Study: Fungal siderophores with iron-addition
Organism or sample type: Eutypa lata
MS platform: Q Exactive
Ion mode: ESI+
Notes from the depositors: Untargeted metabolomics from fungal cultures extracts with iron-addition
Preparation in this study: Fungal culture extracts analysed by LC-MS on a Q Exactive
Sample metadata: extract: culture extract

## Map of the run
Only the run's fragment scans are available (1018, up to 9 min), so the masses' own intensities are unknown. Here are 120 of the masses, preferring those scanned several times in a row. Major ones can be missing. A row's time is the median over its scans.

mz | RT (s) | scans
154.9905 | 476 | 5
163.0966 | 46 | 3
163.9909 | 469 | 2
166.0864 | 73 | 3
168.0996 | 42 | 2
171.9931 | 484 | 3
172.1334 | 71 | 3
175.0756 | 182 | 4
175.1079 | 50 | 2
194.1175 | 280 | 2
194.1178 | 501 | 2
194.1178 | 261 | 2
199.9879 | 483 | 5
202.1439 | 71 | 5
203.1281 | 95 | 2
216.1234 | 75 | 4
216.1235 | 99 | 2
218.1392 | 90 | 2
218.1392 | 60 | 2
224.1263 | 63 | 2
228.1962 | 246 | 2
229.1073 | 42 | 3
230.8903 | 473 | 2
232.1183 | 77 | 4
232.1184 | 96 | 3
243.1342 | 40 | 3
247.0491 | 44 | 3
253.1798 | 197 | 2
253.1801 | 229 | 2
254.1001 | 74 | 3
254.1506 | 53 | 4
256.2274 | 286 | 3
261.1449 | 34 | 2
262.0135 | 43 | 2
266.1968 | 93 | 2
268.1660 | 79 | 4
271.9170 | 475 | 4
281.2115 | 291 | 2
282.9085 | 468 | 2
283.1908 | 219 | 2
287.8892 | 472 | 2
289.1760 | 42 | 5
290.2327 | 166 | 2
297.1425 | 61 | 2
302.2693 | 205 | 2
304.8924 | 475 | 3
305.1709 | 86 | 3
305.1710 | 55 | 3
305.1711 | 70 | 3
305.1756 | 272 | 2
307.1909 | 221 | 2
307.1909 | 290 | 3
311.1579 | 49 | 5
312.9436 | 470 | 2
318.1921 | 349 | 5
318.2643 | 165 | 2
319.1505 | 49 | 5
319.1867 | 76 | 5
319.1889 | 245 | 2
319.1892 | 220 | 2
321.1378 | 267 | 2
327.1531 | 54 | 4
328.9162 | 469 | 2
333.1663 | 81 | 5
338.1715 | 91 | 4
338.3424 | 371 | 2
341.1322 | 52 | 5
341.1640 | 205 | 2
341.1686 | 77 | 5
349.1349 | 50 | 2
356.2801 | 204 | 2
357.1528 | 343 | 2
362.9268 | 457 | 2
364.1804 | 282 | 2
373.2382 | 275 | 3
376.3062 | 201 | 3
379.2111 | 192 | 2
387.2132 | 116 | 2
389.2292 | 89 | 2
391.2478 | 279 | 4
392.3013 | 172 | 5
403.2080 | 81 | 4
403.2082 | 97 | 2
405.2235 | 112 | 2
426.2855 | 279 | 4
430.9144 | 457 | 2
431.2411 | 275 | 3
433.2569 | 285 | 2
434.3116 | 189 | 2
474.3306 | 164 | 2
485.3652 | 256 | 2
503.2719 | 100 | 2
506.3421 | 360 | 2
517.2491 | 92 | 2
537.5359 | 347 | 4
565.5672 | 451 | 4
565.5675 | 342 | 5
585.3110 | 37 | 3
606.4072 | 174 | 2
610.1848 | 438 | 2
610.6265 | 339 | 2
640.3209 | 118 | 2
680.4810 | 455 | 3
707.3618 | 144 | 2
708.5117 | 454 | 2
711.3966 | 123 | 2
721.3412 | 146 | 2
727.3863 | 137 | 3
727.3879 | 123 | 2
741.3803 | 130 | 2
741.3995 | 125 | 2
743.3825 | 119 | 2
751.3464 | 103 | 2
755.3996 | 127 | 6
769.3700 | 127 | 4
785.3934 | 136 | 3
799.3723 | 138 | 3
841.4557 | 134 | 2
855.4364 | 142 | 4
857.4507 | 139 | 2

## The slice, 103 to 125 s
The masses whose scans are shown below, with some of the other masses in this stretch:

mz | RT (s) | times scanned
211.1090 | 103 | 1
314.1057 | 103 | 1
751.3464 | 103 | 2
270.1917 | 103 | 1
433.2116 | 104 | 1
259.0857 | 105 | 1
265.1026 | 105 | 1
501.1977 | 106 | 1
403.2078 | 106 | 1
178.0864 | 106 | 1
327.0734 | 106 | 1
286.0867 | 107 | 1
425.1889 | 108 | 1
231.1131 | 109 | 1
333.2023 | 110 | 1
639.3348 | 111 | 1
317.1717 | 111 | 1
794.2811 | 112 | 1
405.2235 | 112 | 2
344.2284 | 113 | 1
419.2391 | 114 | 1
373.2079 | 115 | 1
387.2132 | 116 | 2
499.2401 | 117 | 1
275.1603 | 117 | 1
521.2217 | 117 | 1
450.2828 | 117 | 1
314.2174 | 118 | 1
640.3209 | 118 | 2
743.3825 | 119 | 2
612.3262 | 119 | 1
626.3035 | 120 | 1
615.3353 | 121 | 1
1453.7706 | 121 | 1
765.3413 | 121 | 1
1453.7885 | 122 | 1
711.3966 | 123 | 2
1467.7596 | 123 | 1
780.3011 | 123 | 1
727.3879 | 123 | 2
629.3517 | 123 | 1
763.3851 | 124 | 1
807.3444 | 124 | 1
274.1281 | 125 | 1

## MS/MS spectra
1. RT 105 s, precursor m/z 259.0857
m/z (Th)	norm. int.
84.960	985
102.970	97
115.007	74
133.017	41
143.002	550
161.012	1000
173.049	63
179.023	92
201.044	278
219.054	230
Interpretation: Likely calcium adduct ion: CaC10H19O5+.

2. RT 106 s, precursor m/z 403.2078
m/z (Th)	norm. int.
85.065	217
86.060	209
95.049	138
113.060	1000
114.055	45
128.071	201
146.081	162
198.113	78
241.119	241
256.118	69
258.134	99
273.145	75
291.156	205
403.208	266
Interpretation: Tentative composition C18H31N2O8+.
Fragment ions:
- 403.208: C18H31N2O8+ precursor
- 291.156: C12H23N2O6+
- 273.145: C12H21N2O5+
- 258.134: C12H20NO5+
- 256.118: C12H18NO5+
- 241.119: C11H17N2O4+
- 198.113: C10H16NO3+
- 146.081: C6H12NO3+
- 128.071: C6H10NO2+
- 114.055: C5H8NO2+
- 113.060: C6H9O2+
- 95.049: C6H7O+
- 86.060: C4H8NO+
- 85.065: C5H9O+

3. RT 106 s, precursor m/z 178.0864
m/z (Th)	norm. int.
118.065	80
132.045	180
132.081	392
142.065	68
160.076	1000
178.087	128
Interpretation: C10H12NO2+; most likely C10H11NO2 as [M+H]+. No structure assigned.
Possible structures for C10H11NO2 [M+H]+ (probability):
- 3-(2-hydroxyethyl)-1,3-dihydroindol-2-one, O=C1Nc2ccccc2C1CCO: 0.09
- 3-hydroxy-1,3,4,5-tetrahydro-1-benzazepin-2-one, O=C1Nc2ccccc2CCC1O: 0.08
- 3a-Hydroxyfuroindoline, OC12CCOC1Nc1ccccc12: 0.04
- CC1c2ccccc2NC(=O)C1O (in silico): 0.03
- something else: 0.76
Fragment ions:
- 178.087: C10H12NO2+ precursor
- 160.076: C10H10NO+
- 142.065: C10H8N+
- 132.081: C9H10N+
- 132.045: C8H6NO+
- 118.065: C8H8N+

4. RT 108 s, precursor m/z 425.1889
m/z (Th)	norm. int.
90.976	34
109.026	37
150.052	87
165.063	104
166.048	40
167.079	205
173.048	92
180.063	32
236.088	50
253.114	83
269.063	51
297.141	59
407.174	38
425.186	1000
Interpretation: No formula scored well. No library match.

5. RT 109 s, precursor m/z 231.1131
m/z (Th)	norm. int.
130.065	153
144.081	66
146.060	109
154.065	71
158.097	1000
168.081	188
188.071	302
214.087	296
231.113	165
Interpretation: [M+H]+, C13H14N2O2, c1ccc2c3c([nH]c2c1)C(C)NC(C(=O)O)C3, Tetrahydroharman-3-carboxylic acid [level 2] A positional isomer or stereoisomer could give the same spectrum. Compound class: Harmala alkaloids.
Fragment ions:
- 231.113: C13H15N2O2+ precursor
- 214.087: C13H12NO2+
- 188.071: C11H10NO2+
- 168.081: C12H10N+
- 158.097: C11H12N+
- 154.065: C11H8N+
- 146.060: C9H8NO+
- 144.081: C10H10N+
- 130.065: C9H8N+ indolylmethyl (quinolinium)

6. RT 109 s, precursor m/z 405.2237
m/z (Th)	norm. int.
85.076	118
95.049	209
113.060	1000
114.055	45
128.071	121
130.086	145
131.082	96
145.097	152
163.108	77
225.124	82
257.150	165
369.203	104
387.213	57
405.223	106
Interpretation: C18H33N2O8+; most likely C18H32N2O8 as [M+H]+. No structure assigned.
Possible structures for C18H32N2O8 [M+H]+ (probability):
- COC(=O)C(CCCN(O)C(=O)C=C(C)CCO)NC(=O)CC(C)(O)CCO (in silico): 0.14
- something else: 0.86
Fragment ions:
- 405.223: C18H33N2O8+ precursor
- 387.213: C18H31N2O7+
- 369.203: C18H29N2O6+
- 257.150: C12H21N2O4+
- 225.124: C11H17N2O3+
- 163.108: C6H15N2O3+
- 145.097: C6H13N2O2+
- 131.082: C5H11N2O2+
- 130.086: C6H12NO2+
- 128.071: C6H10NO2+
- 114.055: C5H8NO2+
- 113.060: C6H9O2+
- 95.049: C6H7O+
- 85.076: C4H9N2+

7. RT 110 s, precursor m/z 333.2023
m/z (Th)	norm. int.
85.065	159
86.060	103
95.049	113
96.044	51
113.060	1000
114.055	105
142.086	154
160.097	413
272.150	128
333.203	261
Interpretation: Formula candidates: C15H29N2O6+, score 0.68. The first would be C15H28N2O6 as [M+H]+. Assuming C15H29N2O6+: assigned product ions: 272.150 C13H22NO5+, 160.097 C7H14NO3+, 142.086 C7H12NO2+, 114.055 C5H8NO2+, 113.060 C6H9O2+, 96.044 C5H6NO+, 95.049 C6H7O+, 86.060 C4H8NO+, 85.065 C5H9O+. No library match.

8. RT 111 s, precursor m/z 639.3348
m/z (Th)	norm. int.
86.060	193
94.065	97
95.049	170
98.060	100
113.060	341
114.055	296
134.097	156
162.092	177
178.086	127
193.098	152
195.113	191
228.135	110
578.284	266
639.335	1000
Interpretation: Tentative composition C29H47N6O10+.
Fragment ions:
- 639.335: C29H47N6O10+ precursor
- 228.135: C10H18N3O3+
- 195.113: C10H15N2O2+
- 193.098: C10H13N2O2+
- 178.086: C10H12NO2+
- 162.092: C10H12NO+
- 134.097: C9H12N+
- 114.055: C5H8NO2+
- 113.060: C6H9O2+
- 98.060: C5H8NO+
- 95.049: C6H7O+
- 94.065: C6H8N+
- 86.060: C4H8NO+

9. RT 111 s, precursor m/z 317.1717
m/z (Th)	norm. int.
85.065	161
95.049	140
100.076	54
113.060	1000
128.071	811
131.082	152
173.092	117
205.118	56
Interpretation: C14H25N2O6+; most likely C14H24N2O6 as [M+H]+. No structure assigned. Likely class: Carboxylic acids and derivatives.
Possible structures for C14H24N2O6 [M+H]+ (probability):
- COC(=O)C(CCCN(O)C(=O)C=C(C)CCO)NC(C)=O (in silico): 0.17
- CON(CCCC(NC(C)=O)C(=O)O)C(=O)C=C(C)CCO (in silico): 0.03
- something else: 0.80
Fragment ions:
- 205.118: C8H17N2O4+
- 173.092: C7H13N2O3+
- 131.082: C5H11N2O2+
- 128.071: C6H10NO2+
- 113.060: C6H9O2+
- 100.076: C5H10NO+
- 95.049: C6H7O+
- 85.065: C5H9O+

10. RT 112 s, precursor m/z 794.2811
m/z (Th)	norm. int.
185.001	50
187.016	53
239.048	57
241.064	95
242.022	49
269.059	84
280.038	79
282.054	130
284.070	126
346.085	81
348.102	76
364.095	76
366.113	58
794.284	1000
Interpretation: No formula scored well. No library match.

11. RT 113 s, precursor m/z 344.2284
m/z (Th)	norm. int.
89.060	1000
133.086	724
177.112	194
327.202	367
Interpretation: heptaethylene glycol, OCCOCCOCCOCCOCCOCCOCCO; C14H30O8, [M+NH4]+. No standard was run. Likely class: Organooxygen compounds.
Possible structures for C14H30O8 [M+NH4]+ (probability):
- heptaethylene glycol, OCCOCCOCCOCCOCCOCCOCCO: 0.96
- something else: 0.04
Fragment ions:
- 327.202: C14H31O8+
- 177.112: C8H17O4+
- 133.086: C6H13O3+
- 89.060: C4H9O2+

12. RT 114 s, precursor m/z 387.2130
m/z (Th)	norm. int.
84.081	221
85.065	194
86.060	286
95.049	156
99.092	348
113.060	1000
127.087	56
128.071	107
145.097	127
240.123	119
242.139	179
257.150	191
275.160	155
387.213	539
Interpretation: Appears at about the same time as scan 6, and the two masses fit one molecule, C18H32N2O8, as [M+H]+ there and [M+H-H2O]+ here. The ion is then C18H31N2O7+.
Fragment ions:
- 387.213: C18H31N2O7+ precursor
- 275.160: C12H23N2O5+
- 257.150: C12H21N2O4+
- 242.139: C12H20NO4+
- 240.123: C12H18NO4+
- 145.097: C6H13N2O2+
- 128.071: C6H10NO2+
- 127.087: C6H11N2O+
- 113.060: C6H9O2+
- 99.092: C5H11N2+
- 95.049: C6H7O+
- 86.060: C4H8NO+
- 85.065: C5H9O+
- 84.081: C5H10N+

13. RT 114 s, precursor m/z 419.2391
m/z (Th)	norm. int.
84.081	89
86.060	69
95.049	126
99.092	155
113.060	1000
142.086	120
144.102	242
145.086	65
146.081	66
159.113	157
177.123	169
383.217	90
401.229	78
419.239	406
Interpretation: C19H35N2O8+; most likely C19H34N2O8 as [M+H]+. No structure assigned.
Fragment ions:
- 419.239: C19H35N2O8+ precursor
- 401.229: C19H33N2O7+
- 383.217: C19H31N2O6+
- 177.123: C7H17N2O3+
- 159.113: C7H15N2O2+
- 146.081: C6H12NO3+
- 145.086: C7H13O3+
- 144.102: C7H14NO2+
- 142.086: C7H12NO2+
- 113.060: C6H9O2+
- 99.092: C5H11N2+
- 95.049: C6H7O+
- 86.060: C4H8NO+
- 84.081: C5H10N+

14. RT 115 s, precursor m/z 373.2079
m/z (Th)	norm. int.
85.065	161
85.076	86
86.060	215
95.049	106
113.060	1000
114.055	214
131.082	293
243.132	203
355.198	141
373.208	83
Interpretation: C16H29N4O6+; most likely C16H28N4O6 as [M+H]+. No structure assigned.
Possible structures for C16H28N4O6 [M+H]+ (probability):
- CC(=CC(=O)N(O)CCCC(N)C(=O)NC1CCCN(O)C1=O)CCO (in silico): 0.18
- CC(=CC(=O)N(O)CCCC1NC(=O)C(CCCNO)NC1=O)CCO (in silico): 0.04
- something else: 0.78
Fragment ions:
- 373.208: C16H29N4O6+ precursor
- 355.198: C16H27N4O5+
- 131.082: C5H11N2O2+
- 114.055: C5H8NO2+
- 113.060: C6H9O2+
- 95.049: C6H7O+
- 86.060: C4H8NO+
- 85.076: C4H9N2+
- 85.065: C5H9O+

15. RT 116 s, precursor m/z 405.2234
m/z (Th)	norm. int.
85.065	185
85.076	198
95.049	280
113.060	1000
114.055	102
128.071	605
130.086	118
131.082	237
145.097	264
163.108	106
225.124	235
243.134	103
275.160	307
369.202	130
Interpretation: C18H33N2O8+; most likely C18H32N2O8 as [M+H]+. No structure assigned.
Possible structures for C18H32N2O8 [M+H]+ (probability):
- COC(=O)C(CCCN(O)C(=O)C=C(C)CCO)NC(=O)CC(C)(O)CCO (in silico): 0.14
- something else: 0.86
Fragment ions:
- 369.202: C18H29N2O6+
- 275.160: C12H23N2O5+
- 243.134: C11H19N2O4+
- 225.124: C11H17N2O3+
- 163.108: C6H15N2O3+
- 145.097: C6H13N2O2+
- 131.082: C5H11N2O2+
- 130.086: C6H12NO2+
- 128.071: C6H10NO2+
- 114.055: C5H8NO2+
- 113.060: C6H9O2+
- 95.049: C6H7O+
- 85.076: C4H9N2+
- 85.065: C5H9O+

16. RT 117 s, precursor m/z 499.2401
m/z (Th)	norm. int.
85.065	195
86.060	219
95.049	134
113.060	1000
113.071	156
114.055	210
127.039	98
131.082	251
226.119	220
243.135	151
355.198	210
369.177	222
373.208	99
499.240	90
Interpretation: C22H35N4O9+; most likely C22H34N4O9 as [M+H]+. No structure assigned. Likely class: Carboxylic acids and derivatives.
Fragment ions:
- 499.240: C22H35N4O9+ precursor
- 373.208: C16H29N4O6+
- 369.177: C16H25N4O6+
- 226.119: C10H16N3O3+
- 131.082: C5H11N2O2+
- 127.039: C6H7O3+
- 114.055: C5H8NO2+
- 113.071: C5H9N2O+
- 113.060: C6H9O2+
- 95.049: C6H7O+
- 86.060: C4H8NO+
- 85.065: C5H9O+

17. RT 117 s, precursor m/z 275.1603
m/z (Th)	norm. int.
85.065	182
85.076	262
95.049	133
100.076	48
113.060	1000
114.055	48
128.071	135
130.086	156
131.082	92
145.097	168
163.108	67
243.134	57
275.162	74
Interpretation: Composition C12H23N2O5+; not identified further. Likely class: Carboxylic acids and derivatives.
Fragment ions:
- 275.162: C12H23N2O5+ precursor
- 243.134: C11H19N2O4+
- 163.108: C6H15N2O3+
- 145.097: C6H13N2O2+
- 131.082: C5H11N2O2+
- 130.086: C6H12NO2+
- 128.071: C6H10NO2+
- 114.055: C5H8NO2+
- 113.060: C6H9O2+
- 100.076: C5H10NO+
- 95.049: C6H7O+
- 85.076: C4H9N2+
- 85.065: C5H9O+

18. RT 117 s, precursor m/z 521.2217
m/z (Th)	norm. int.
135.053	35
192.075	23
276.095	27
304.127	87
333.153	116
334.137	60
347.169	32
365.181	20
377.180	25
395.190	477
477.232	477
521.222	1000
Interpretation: Comes out with scan 16, and the two masses fit one molecule, C22H34N4O9, as [M+H]+ there and [M+Na]+ here. So this ion is probably C22H34N4NaO9+.
Fragment ions:
- 521.222: C22H34N4NaO9+ precursor
- 477.232: C21H34N4NaO7+
- 395.190: C16H28N4NaO6+
- 334.137: C14H21N3NaO5+
- 304.127: C13H19N3NaO4+
- 276.095: C11H15N3NaO4+
- 192.075: C7H11N3NaO2+
- 135.053: C5H8N2NaO+

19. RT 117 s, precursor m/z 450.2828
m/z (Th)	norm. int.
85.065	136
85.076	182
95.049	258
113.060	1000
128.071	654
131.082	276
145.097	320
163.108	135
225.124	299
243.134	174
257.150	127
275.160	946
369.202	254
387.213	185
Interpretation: Fragments with one fitting formula: 163.108 C6H15N2O3+, 145.097 C6H13N2O2+, 131.082 C5H11N2O2+, 128.071 C6H10NO2+, 113.060 C6H9O2+, 95.049 C6H7O+, 85.076 C4H9N2+, 85.065 C5H9O+. No formula scored well. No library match.

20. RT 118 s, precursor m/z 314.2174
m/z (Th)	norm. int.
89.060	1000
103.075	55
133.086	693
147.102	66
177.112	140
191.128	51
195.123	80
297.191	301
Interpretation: C13H32NO7+; most likely C13H28O7 as [M+NH4]+. No structure assigned. Likely class: Organooxygen compounds.
Fragment ions:
- 297.191: C13H29O7+
- 195.123: C8H19O5+
- 147.102: C7H15O3+
- 133.086: C6H13O3+
- 103.075: C5H11O2+
- 89.060: C4H9O2+

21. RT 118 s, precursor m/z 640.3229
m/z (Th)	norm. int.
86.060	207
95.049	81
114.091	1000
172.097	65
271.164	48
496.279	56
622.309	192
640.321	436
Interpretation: Fragments with one fitting formula: 172.097 C8H14NO3+, 114.091 C6H12NO+, 95.049 C6H7O+, 86.060 C4H8NO+. No formula scored well. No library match.

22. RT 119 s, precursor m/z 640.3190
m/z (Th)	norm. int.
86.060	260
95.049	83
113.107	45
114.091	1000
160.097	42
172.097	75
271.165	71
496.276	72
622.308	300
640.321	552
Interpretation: Losses from the precursor: H2O to 622.308. Fragments with one fitting formula: 172.097 C8H14NO3+, 114.091 C6H12NO+, 95.049 C6H7O+, 86.060 C4H8NO+. No formula scored well. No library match.

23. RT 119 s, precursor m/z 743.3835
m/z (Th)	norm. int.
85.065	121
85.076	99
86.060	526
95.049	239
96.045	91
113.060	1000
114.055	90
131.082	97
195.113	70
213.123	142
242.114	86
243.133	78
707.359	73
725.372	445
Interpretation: C33H55N6O13+; most likely C33H54N6O13 as [M+H]+. No structure assigned. Likely class: Carboxylic acids and derivatives.
Fragment ions:
- 725.372: C33H53N6O12+
- 707.359: C33H51N6O11+
- 242.114: C10H16N3O4+
- 213.123: C10H17N2O3+
- 195.113: C10H15N2O2+
- 131.082: C5H11N2O2+
- 114.055: C5H8NO2+
- 113.060: C6H9O2+
- 96.045: C5H6NO+
- 95.049: C6H7O+
- 86.060: C4H8NO+
- 85.076: C4H9N2+
- 85.065: C5H9O+

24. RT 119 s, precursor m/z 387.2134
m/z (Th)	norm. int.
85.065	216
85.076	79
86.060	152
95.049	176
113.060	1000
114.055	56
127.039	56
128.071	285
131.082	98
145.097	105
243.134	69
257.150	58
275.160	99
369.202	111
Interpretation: Elutes with scan 6, and the two masses fit one molecule, C18H32N2O8, as [M+H]+ there and [M+H-H2O]+ here. The ion is then C18H31N2O7+.
Fragment ions:
- 369.202: C18H29N2O6+
- 275.160: C12H23N2O5+
- 257.150: C12H21N2O4+
- 243.134: C11H19N2O4+
- 145.097: C6H13N2O2+
- 131.082: C5H11N2O2+
- 128.071: C6H10NO2+
- 127.039: C6H7O3+
- 114.055: C5H8NO2+
- 113.060: C6H9O2+
- 95.049: C6H7O+
- 86.060: C4H8NO+
- 85.076: C4H9N2+
- 85.065: C5H9O+

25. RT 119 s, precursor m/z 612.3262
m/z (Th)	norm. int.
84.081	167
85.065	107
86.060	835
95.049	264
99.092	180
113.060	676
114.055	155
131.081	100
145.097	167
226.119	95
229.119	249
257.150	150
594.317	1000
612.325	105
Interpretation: Losses from the precursor: H2O to 594.317. Formula candidates: C31H47N3NaO8+, score 0.71. The first would be C31H47N3O8 as [M+Na]+. Assuming C31H47N3NaO8+: fragment formulas: 594.317 C31H45N3NaO7+, 257.150 C12H21N2O4+, 226.119 C10H16N3O3+, 145.097 C6H13N2O2+, 131.081 C5H11N2O2+, 114.055 C5H8NO2+, 113.060 C6H9O2+, 99.092 C5H11N2+, 95.049 C6H7O+, 86.060 C4H8NO+, 85.065 C5H9O+, 84.081 C5H10N+. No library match.

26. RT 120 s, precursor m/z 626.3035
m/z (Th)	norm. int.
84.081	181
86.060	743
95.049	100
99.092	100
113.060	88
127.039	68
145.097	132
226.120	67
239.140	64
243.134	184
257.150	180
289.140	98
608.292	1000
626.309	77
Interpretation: Ion C34H42F2N3O6+; neutral C34H41F2N3O6, RDBE 15; structure open.
Fragment ions:
- 626.309: C34H42F2N3O6+ precursor
- 608.292: C34H40F2N3O5+
- 257.150: C12H21N2O4+
- 226.120: C7H17FN3O4+
- 145.097: C6H13N2O2+
- 127.039: C6H7O3+
- 113.060: C6H9O2+
- 99.092: C5H11N2+
- 95.049: C6H7O+
- 86.060: C4H8NO+
- 84.081: C5H10N+

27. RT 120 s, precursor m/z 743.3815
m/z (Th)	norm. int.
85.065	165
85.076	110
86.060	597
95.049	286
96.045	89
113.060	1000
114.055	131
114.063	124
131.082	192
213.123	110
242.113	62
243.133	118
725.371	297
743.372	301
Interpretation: C33H55N6O13+; most likely C33H54N6O13 as [M+H]+. No structure assigned. Likely class: Carboxylic acids and derivatives.
Fragment ions:
- 725.371: C33H53N6O12+
- 243.133: C9H17N5O3+•
- 213.123: C10H17N2O3+
- 131.082: C5H11N2O2+
- 114.055: C5H8NO2+
- 113.060: C6H9O2+
- 96.045: C5H6NO+
- 95.049: C6H7O+
- 86.060: C4H8NO+
- 85.076: C4H9N2+
- 85.065: C5H9O+

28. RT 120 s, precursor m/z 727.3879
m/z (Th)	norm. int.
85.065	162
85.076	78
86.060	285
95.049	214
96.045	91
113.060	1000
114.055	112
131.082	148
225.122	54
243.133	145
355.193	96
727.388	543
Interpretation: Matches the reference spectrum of desferricoprogen B. Formula C33H54N6O12, ion [M+H]+, structure O=C(C=C(C)CCO)N(O)CCCC(N)C(=O)OCCC(C)=CC(=O)N(O)CCCC1NC(=O)C(CCCN(O)C(=O)C=C(C)CCO)NC1=O. Class: Organic acids and derivatives / Carboxylic acids and derivatives.
Fragment ions:
- 727.388: C33H55N6O12+ precursor
- 243.133: C9H17N5O3+•
- 131.082: C5H11N2O2+
- 114.055: C5H8NO2+
- 113.060: C6H9O2+
- 96.045: C5H6NO+
- 95.049: C6H7O+
- 86.060: C4H8NO+
- 85.076: C4H9N2+
- 85.065: C5H9O+

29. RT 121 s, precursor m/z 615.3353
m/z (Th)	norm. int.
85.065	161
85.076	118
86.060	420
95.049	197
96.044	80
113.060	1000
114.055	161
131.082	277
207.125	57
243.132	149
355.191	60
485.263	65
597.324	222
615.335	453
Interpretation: Losses from the precursor: H2O to 597.324. Formula candidates: C27H47N6O10+, score 0.73. The first would be C27H46N6O10 as [M+H]+. Assuming C27H47N6O10+: assigned product ions: 597.324 C27H45N6O9+, 207.125 C10H15N4O+, 131.082 C5H11N2O2+, 114.055 C5H8NO2+, 113.060 C6H9O2+, 96.044 C5H6NO+, 95.049 C6H7O+, 86.060 C4H8NO+, 85.076 C4H9N2+, 85.065 C5H9O+. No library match.

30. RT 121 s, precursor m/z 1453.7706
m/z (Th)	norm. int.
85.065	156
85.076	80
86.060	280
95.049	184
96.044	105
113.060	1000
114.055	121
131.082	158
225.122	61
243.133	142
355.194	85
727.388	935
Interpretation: Comes out with scan 28, and together they fit one molecule, C33H54N6O12, as [M+H]+ there and [2M+H]+ here. [2M+H]+ of C33H54N6O12; a weak lead is desferricoprogen B, CC(=CC(=O)N(O)CCCC(N)C(=O)OCCC(C)=CC(=O)N(O)CCCC1N=C(O)C(CCCN(O)C(=O)C=C(C)CCO)N=C1O)CCO or something close to it. Likely class: Carboxylic acids and derivatives. Another ion of the same compound would help confirm this.
Fragment ions:
- 355.194: C11H27N6O7+
- 243.133: C9H17N5O3+•
- 131.082: C5H11N2O2+
- 114.055: C5H8NO2+
- 113.060: C6H9O2+
- 96.044: C5H6NO+
- 95.049: C6H7O+
- 86.060: C4H8NO+
- 85.076: C4H9N2+
- 85.065: C5H9O+

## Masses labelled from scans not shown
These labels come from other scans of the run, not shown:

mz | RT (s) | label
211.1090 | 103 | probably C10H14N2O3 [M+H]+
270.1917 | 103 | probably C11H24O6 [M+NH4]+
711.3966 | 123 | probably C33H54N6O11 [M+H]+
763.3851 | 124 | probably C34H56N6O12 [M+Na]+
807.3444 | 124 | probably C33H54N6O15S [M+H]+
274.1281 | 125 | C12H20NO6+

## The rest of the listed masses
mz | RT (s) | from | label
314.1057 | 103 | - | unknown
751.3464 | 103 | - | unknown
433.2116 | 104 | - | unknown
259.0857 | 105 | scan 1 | probably a calcium adduct ion
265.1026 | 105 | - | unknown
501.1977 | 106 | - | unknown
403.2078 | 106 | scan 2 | tentatively C18H31N2O8+
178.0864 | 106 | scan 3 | probably C10H11NO2 [M+H]+
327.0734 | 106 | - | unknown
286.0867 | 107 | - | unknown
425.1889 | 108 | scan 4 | unknown
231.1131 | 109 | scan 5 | putatively Tetrahydroharman-3-carboxylic acid, C13H14N2O2 [M+H]+
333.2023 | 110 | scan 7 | unknown
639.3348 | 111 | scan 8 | tentatively C29H47N6O10+
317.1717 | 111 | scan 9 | probably C14H24N2O6 [M+H]+
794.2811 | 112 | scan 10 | unknown
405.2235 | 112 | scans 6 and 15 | probably C18H32N2O8 [M+H]+
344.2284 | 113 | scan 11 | heptaethylene glycol, C14H30O8 [M+NH4]+, usually a lab contaminant
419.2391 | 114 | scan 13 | probably C19H34N2O8 [M+H]+
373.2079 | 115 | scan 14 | probably C16H28N4O6 [M+H]+
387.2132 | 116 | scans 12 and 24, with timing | probably [M+H-H2O]+ of the molecule that gives 405.2235 (C18H32N2O8)
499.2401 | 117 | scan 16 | probably C22H34N4O9 [M+H]+
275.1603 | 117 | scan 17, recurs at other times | C12H23N2O5+ (perhaps background, or a peak's tail)
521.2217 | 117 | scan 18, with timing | probably [M+Na]+ of the molecule that gives 499.2401 (C22H34N4O9)
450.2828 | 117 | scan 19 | unknown
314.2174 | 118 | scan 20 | probably C13H28O7 [M+NH4]+
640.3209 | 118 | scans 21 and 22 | unknown
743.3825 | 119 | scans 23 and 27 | probably C33H54N6O13 [M+H]+
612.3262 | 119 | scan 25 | unknown
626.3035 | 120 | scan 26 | C34H42F2N3O6+
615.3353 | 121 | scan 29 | unknown
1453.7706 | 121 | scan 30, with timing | probably [2M+H]+ of the molecule that gives 727.3879 (putatively desferricoprogen B)
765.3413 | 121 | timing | probably [M+K]+ of the molecule that gives 727.3879 (putatively desferricoprogen B)
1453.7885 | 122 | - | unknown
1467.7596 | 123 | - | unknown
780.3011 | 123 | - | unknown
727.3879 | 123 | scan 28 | putatively desferricoprogen B, C33H54N6O12 [M+H]+
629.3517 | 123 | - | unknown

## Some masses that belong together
- At 112 s, 2 masses probably come from one molecule, C18H32N2O8: 405.2235 [M+H]+ and 387.2132 [M+H-H2O]+.
- At 117 s, 2 masses probably come from one molecule, C22H34N4O9: 499.2401 [M+H]+ and 521.2217 [M+Na]+.
- At 123 s, 3 masses probably come from one molecule, putatively desferricoprogen B (C33H54N6O12): 727.3879 [M+H]+, 765.3413 [M+K]+ and 1453.7706 [2M+H]+.